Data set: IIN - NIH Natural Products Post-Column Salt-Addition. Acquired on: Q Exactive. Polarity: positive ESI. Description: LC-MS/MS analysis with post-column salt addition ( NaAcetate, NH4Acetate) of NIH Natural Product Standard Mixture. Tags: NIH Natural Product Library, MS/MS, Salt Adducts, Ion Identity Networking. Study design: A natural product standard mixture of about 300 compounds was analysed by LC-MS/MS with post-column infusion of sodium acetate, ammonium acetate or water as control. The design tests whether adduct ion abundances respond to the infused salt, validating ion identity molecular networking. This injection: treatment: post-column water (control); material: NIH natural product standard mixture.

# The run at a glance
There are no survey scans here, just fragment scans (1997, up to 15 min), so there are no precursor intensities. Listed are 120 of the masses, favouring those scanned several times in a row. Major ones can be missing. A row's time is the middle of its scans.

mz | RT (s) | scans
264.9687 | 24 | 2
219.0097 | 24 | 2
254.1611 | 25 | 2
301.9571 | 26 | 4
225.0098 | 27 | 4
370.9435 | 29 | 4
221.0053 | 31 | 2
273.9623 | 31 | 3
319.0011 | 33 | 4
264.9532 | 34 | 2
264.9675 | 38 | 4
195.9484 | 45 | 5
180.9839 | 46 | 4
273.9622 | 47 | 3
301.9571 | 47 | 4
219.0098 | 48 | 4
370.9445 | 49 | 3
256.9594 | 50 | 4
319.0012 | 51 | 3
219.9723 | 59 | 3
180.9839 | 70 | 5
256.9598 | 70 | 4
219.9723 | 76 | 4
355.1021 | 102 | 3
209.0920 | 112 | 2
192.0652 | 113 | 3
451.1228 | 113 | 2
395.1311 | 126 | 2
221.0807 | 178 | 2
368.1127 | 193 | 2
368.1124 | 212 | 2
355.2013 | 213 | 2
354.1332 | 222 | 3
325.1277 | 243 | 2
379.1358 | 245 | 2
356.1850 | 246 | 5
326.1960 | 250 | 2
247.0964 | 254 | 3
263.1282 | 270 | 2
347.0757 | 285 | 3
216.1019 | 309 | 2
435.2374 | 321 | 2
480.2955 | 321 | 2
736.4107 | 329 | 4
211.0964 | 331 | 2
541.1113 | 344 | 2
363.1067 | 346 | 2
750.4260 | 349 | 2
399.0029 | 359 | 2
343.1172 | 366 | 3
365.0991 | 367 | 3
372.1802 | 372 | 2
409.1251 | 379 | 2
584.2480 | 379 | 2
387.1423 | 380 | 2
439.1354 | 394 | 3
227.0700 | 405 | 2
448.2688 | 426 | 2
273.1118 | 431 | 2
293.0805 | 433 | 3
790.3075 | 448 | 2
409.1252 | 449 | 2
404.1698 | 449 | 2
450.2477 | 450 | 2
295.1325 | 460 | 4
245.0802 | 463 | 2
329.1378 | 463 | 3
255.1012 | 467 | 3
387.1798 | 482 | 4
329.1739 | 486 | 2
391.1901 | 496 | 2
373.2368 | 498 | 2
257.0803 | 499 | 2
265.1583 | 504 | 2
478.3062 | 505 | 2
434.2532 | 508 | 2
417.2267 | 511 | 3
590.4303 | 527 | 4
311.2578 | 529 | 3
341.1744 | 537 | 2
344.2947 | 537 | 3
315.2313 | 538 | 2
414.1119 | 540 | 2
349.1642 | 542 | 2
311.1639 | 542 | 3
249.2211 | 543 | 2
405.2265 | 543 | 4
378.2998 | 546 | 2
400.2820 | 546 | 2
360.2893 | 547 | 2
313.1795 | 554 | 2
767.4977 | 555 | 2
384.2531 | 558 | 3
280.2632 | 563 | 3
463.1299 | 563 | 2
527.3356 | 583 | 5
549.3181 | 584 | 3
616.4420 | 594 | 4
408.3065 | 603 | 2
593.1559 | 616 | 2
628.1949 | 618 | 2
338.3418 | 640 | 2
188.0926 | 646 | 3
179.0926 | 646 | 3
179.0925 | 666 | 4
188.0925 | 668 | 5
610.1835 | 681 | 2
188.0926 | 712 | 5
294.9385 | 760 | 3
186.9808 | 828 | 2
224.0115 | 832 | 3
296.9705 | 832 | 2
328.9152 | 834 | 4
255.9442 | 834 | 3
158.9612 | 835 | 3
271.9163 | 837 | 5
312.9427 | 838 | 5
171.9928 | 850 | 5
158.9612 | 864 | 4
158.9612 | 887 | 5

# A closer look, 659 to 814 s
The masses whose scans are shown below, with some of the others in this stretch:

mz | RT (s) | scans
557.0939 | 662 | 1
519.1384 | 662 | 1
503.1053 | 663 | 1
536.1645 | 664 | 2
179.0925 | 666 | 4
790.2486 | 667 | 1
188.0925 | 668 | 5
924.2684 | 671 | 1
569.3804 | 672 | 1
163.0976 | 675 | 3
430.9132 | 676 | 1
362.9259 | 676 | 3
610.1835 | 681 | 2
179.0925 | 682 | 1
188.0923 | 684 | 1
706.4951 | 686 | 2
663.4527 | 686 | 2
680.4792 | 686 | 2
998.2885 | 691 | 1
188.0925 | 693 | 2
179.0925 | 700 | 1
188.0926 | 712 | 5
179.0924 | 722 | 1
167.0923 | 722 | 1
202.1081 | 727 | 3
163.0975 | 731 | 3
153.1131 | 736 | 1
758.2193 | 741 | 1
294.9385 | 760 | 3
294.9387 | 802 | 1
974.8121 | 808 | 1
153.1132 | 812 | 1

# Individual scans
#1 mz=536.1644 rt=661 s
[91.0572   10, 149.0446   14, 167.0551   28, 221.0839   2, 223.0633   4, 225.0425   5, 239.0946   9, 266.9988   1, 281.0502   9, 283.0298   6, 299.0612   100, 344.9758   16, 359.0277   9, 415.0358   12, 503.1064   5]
Reads as siloxane background ion.

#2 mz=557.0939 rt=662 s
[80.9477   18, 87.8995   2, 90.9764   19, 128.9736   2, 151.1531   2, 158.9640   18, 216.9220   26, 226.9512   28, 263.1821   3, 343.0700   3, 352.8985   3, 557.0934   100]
Reads as inorganic or metal-containing ion.

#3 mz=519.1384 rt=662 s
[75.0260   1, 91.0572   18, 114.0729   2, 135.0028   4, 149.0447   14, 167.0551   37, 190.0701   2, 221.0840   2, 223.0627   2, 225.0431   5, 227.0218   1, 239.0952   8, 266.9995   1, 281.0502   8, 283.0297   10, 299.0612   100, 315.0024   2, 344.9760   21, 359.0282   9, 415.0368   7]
Reads as siloxane background ion.

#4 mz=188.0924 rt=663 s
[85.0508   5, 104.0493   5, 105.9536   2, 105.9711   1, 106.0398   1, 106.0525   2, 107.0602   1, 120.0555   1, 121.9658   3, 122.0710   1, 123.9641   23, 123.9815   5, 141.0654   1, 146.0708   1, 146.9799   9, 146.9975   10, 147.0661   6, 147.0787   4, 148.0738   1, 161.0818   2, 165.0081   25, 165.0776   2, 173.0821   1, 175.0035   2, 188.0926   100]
Best ion formula, uncertain: C9H10N5+. This spectrum alone may not be enough to confirm it.

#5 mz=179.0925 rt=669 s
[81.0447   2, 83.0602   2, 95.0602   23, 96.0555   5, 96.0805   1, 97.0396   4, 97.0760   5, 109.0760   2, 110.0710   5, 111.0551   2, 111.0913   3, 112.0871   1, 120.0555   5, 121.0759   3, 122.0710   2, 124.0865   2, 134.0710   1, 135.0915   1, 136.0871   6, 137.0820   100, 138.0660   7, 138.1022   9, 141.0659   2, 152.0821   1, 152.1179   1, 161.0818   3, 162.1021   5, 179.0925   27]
Ion formula C8H11N4O+; adduct and structure open.
Fragment ions:
- m/z 179.0925 precursor
- m/z 138.0660 C6H8N3O+ (C2H3N lost)
- m/z 137.0820 C6H9N4+ (C2H2O lost)
- m/z 136.0871 C7H10N3+ (HNCO lost)
- m/z 120.0555 C6H6N3+ (C2H5NO lost)
- m/z 110.0710 C5H8N3+ (C3H3NO lost)
- m/z 97.0760 C5H9N2+ (C3H2N2O lost)
- m/z 97.0396 C4H5N2O+ (C4H6N2 lost)
- m/z 96.0555 C4H6N3+ (C4H5NO lost)
- m/z 95.0602 C5H7N2+ (C3H4N2O lost)

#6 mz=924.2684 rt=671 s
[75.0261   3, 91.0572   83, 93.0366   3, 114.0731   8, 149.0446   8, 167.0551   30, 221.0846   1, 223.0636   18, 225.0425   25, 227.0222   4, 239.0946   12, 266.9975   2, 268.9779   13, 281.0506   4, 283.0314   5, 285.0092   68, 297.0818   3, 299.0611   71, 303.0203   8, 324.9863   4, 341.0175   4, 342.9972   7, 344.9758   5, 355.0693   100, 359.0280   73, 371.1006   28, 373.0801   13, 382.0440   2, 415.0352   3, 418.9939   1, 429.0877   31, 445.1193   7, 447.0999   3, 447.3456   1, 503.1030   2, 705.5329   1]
Reads as siloxane background ion.

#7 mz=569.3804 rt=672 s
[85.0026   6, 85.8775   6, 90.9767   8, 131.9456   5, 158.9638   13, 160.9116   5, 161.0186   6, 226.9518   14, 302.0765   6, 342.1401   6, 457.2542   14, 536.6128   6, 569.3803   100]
Ion formula C33H54NaO6+; adduct and structure open. Another ion of the same compound would help confirm this.

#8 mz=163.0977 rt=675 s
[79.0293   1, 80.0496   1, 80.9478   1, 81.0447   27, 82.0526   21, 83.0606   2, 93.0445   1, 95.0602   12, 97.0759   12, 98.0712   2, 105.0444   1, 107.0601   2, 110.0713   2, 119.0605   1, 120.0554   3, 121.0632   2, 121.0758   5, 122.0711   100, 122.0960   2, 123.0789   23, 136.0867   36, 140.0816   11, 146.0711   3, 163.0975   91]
Ion formula C8H11N4+; adduct and structure open.
Fragment ions:
- m/z 163.0975 precursor
- m/z 136.0867 C7H10N3+ (HCN lost)
- m/z 123.0789 C6H9N3+•
- m/z 122.0711 C6H8N3+ (C2H3N lost)
- m/z 121.0758 C7H9N2+ (CH2N2 lost)
- m/z 97.0759 C5H9N2+ (C3H2N2 lost)
- m/z 95.0602 C5H7N2+ (C3H4N2 lost)
- m/z 81.0447 C4H5N2+ (C4H6N2 lost)

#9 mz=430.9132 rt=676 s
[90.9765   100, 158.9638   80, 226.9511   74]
Reads as salt cluster ion.

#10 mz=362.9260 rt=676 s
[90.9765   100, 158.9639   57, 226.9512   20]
Reads as salt cluster ion.

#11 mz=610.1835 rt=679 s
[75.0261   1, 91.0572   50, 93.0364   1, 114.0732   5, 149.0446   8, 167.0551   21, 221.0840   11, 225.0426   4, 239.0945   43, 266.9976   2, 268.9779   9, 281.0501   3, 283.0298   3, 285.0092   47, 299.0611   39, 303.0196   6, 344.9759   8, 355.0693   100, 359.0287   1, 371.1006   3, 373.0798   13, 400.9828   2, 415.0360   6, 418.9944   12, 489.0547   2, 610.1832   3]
Reads as siloxane background ion.

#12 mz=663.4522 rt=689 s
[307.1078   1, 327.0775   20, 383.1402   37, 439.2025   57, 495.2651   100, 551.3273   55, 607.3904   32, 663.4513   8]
[M+H]+, C42H63O4P, CC(C)(C)c1ccc(OP(=O)(Oc2ccc(C(C)(C)C)cc2C(C)(C)C)Oc2ccc(C(C)(C)C)cc2C(C)(C)C)c(C(C)(C)C)c1, Tris(2,4-di-tert-butylphenyl)phosphate [level 2]. (Organic phosphoric acids and derivatives).
Fragment ions:
- m/z 663.4513 precursor
- m/z 607.3904 C38H56O4P+ (C4H8 lost)
- m/z 551.3273 C34H48O4P+
- m/z 495.2651 C30H40O4P+
- m/z 439.2025 C26H32O4P+
- m/z 383.1402 C22H24O4P+

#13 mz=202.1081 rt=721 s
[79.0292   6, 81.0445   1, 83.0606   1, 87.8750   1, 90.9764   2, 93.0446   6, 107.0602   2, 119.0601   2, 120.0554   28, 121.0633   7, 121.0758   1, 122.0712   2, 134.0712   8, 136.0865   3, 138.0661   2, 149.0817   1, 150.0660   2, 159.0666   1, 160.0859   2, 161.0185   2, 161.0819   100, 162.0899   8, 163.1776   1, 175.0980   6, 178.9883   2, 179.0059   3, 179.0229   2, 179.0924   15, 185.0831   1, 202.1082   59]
Ion formula C10H12N5+; adduct and structure open.
Fragment ions:
- m/z 202.1082 precursor
- m/z 175.0980 C9H11N4+ (HCN lost)
- m/z 161.0819 C8H9N4+ (C2H3N lost)
- m/z 134.0712 C7H8N3+ (C3H4N2 lost)
- m/z 120.0554 C6H6N3+ (C4H6N2 lost)
- m/z 93.0446 C5H5N2+
- m/z 79.0292 C4H3N2+

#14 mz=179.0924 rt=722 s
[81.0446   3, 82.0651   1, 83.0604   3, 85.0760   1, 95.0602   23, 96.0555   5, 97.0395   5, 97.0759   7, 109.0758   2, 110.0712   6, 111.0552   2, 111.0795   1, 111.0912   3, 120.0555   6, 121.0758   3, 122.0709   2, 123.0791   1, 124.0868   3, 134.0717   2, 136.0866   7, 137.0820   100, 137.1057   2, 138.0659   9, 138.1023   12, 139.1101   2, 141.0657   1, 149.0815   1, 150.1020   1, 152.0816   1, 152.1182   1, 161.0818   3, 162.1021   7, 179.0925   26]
Ion formula C8H11N4O+; adduct and structure open.
Fragment ions:
- m/z 179.0925 precursor
- m/z 138.0659 C6H8N3O+ (C2H3N lost)
- m/z 137.0820 C6H9N4+ (C2H2O lost)
- m/z 136.0866 C7H10N3+ (HNCO lost)
- m/z 120.0555 C6H6N3+ (C2H5NO lost)
- m/z 110.0712 C5H8N3+ (C3H3NO lost)
- m/z 97.0759 C5H9N2+ (C3H2N2O lost)
- m/z 97.0395 C4H5N2O+ (C4H6N2 lost)
- m/z 96.0555 C4H6N3+ (C4H5NO lost)
- m/z 95.0602 C5H7N2+ (C3H4N2O lost)

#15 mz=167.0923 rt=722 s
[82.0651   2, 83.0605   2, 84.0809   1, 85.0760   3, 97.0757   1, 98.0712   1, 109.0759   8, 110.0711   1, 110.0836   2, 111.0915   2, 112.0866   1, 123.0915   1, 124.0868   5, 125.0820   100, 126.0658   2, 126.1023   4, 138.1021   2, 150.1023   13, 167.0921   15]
Likely formula C7H10N4O ([M+H]+, ion C7H11N4O+). Likely class: Organonitrogen compounds.
Chance of each structure for C7H10N4O [M+H]+:
- 9% CC(=O)Nc1nc(C)nc(C)n1 (in silico)
- 5% CC(=O)Nc1nnc(C)c(C)n1 (in silico)
- 4% N-(4-amino-2-methylpyrimidin-5-yl)acetamide, CC(=O)Nc1cnc(C)nc1N
- 82% not listed
Fragment ions:
- m/z 167.0921 precursor
- m/z 125.0820 C5H9N4+ (C2H2O lost)
- m/z 124.0868 C6H10N3+ (HNCO lost)
- m/z 109.0759 C6H9N2+ (CH2N2O lost)

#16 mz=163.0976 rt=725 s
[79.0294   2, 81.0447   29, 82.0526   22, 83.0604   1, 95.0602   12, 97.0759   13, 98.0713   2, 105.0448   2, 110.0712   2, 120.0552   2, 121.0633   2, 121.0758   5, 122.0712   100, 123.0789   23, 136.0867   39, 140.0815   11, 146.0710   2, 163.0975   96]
Ion formula C8H11N4+; adduct and structure open.
Fragment ions:
- m/z 163.0975 precursor
- m/z 136.0867 C7H10N3+ (HCN lost)
- m/z 123.0789 C6H9N3+•
- m/z 122.0712 C6H8N3+ (C2H3N lost)
- m/z 121.0758 C7H9N2+ (CH2N2 lost)
- m/z 97.0759 C5H9N2+ (C3H2N2 lost)
- m/z 95.0602 C5H7N2+ (C3H4N2 lost)
- m/z 81.0447 C4H5N2+ (C4H6N2 lost)

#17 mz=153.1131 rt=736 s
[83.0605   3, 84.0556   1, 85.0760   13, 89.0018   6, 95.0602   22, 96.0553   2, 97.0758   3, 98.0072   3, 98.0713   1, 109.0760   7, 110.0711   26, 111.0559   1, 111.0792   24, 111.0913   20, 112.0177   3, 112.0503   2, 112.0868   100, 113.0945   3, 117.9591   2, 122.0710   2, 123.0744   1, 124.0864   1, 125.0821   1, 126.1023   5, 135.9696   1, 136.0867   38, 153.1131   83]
Ion formula C7H13N4+; adduct and structure open.
Fragment ions:
- m/z 153.1131 precursor
- m/z 136.0867 C7H10N3+ (NH3 lost)
- m/z 126.1023 C6H12N3+ (HCN lost)
- m/z 112.0868 C5H10N3+ (C2H3N lost)
- m/z 111.0913 C6H11N2+ (CH2N2 lost)
- m/z 110.0711 C5H8N3+ (C2H5N lost)
- m/z 109.0760 C6H9N2+ (CH4N2 lost)
- m/z 95.0602 C5H7N2+ (C2H6N2 lost)
- m/z 85.0760 C4H9N2+ (C3H4N2 lost)

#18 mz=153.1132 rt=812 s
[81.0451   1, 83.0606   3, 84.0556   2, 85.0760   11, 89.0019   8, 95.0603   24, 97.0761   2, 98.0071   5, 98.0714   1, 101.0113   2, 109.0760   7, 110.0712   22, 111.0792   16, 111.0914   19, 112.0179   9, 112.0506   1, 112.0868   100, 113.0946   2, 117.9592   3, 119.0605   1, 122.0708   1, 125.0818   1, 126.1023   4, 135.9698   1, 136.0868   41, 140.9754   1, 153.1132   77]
Ion formula C7H13N4+; adduct and structure open.
Fragment ions:
- m/z 153.1132 precursor
- m/z 136.0868 C7H10N3+ (NH3 lost)
- m/z 112.0868 C5H10N3+ (C2H3N lost)
- m/z 111.0914 C6H11N2+ (CH2N2 lost)
- m/z 110.0712 C5H8N3+ (C2H5N lost)
- m/z 109.0760 C6H9N2+ (CH4N2 lost)
- m/z 95.0603 C5H7N2+ (C2H6N2 lost)
- m/z 85.0760 C4H9N2+ (C3H4N2 lost)

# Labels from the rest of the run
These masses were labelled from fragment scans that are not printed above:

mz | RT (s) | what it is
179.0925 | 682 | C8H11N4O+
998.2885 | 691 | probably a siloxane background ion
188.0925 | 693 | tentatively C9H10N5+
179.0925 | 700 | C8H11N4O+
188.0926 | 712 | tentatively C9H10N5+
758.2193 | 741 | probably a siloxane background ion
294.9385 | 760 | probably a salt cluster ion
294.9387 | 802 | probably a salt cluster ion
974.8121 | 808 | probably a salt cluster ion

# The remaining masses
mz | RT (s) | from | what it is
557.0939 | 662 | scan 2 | probably an inorganic or metal-containing ion
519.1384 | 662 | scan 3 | probably a siloxane background ion
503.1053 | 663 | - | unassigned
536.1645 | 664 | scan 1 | probably a siloxane background ion
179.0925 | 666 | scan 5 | C8H11N4O+
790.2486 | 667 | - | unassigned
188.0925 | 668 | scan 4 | tentatively C9H10N5+
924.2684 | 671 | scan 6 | probably a siloxane background ion
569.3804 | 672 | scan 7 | probably C33H54NaO6+
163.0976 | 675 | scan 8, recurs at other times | C8H11N4+ (perhaps background, or a peak's tail)
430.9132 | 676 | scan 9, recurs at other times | probably a salt cluster ion (perhaps background, or a peak's tail)
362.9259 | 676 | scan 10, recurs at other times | probably a salt cluster ion (perhaps background, or a peak's tail)
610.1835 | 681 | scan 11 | probably a siloxane background ion
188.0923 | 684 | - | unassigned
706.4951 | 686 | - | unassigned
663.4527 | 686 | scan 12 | putatively Tris(2,4-di-tert-butylphenyl)phosphate, C42H63O4P [M+H]+, usually a lab contaminant
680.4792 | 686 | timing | probably [M+NH4]+ of the molecule that gives 663.4527 (putatively Tris(2,4-di-tert-butylphenyl)phosphate), usually a lab contaminant
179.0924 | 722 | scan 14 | C8H11N4O+
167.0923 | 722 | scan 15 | probably C7H10N4O [M+H]+
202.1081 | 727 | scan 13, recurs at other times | C10H12N5+ (perhaps background, or a peak's tail)
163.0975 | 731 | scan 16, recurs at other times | C8H11N4+ (perhaps background, or a peak's tail)
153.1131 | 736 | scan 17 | C7H13N4+
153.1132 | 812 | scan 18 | C7H13N4+

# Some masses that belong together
- At 686 s, 2 masses probably come from one molecule, putatively Tris(2,4-di-tert-butylphenyl)phosphate (C42H63O4P), usually a lab contaminant: 663.4527 [M+H]+ and 680.4792 [M+NH4]+.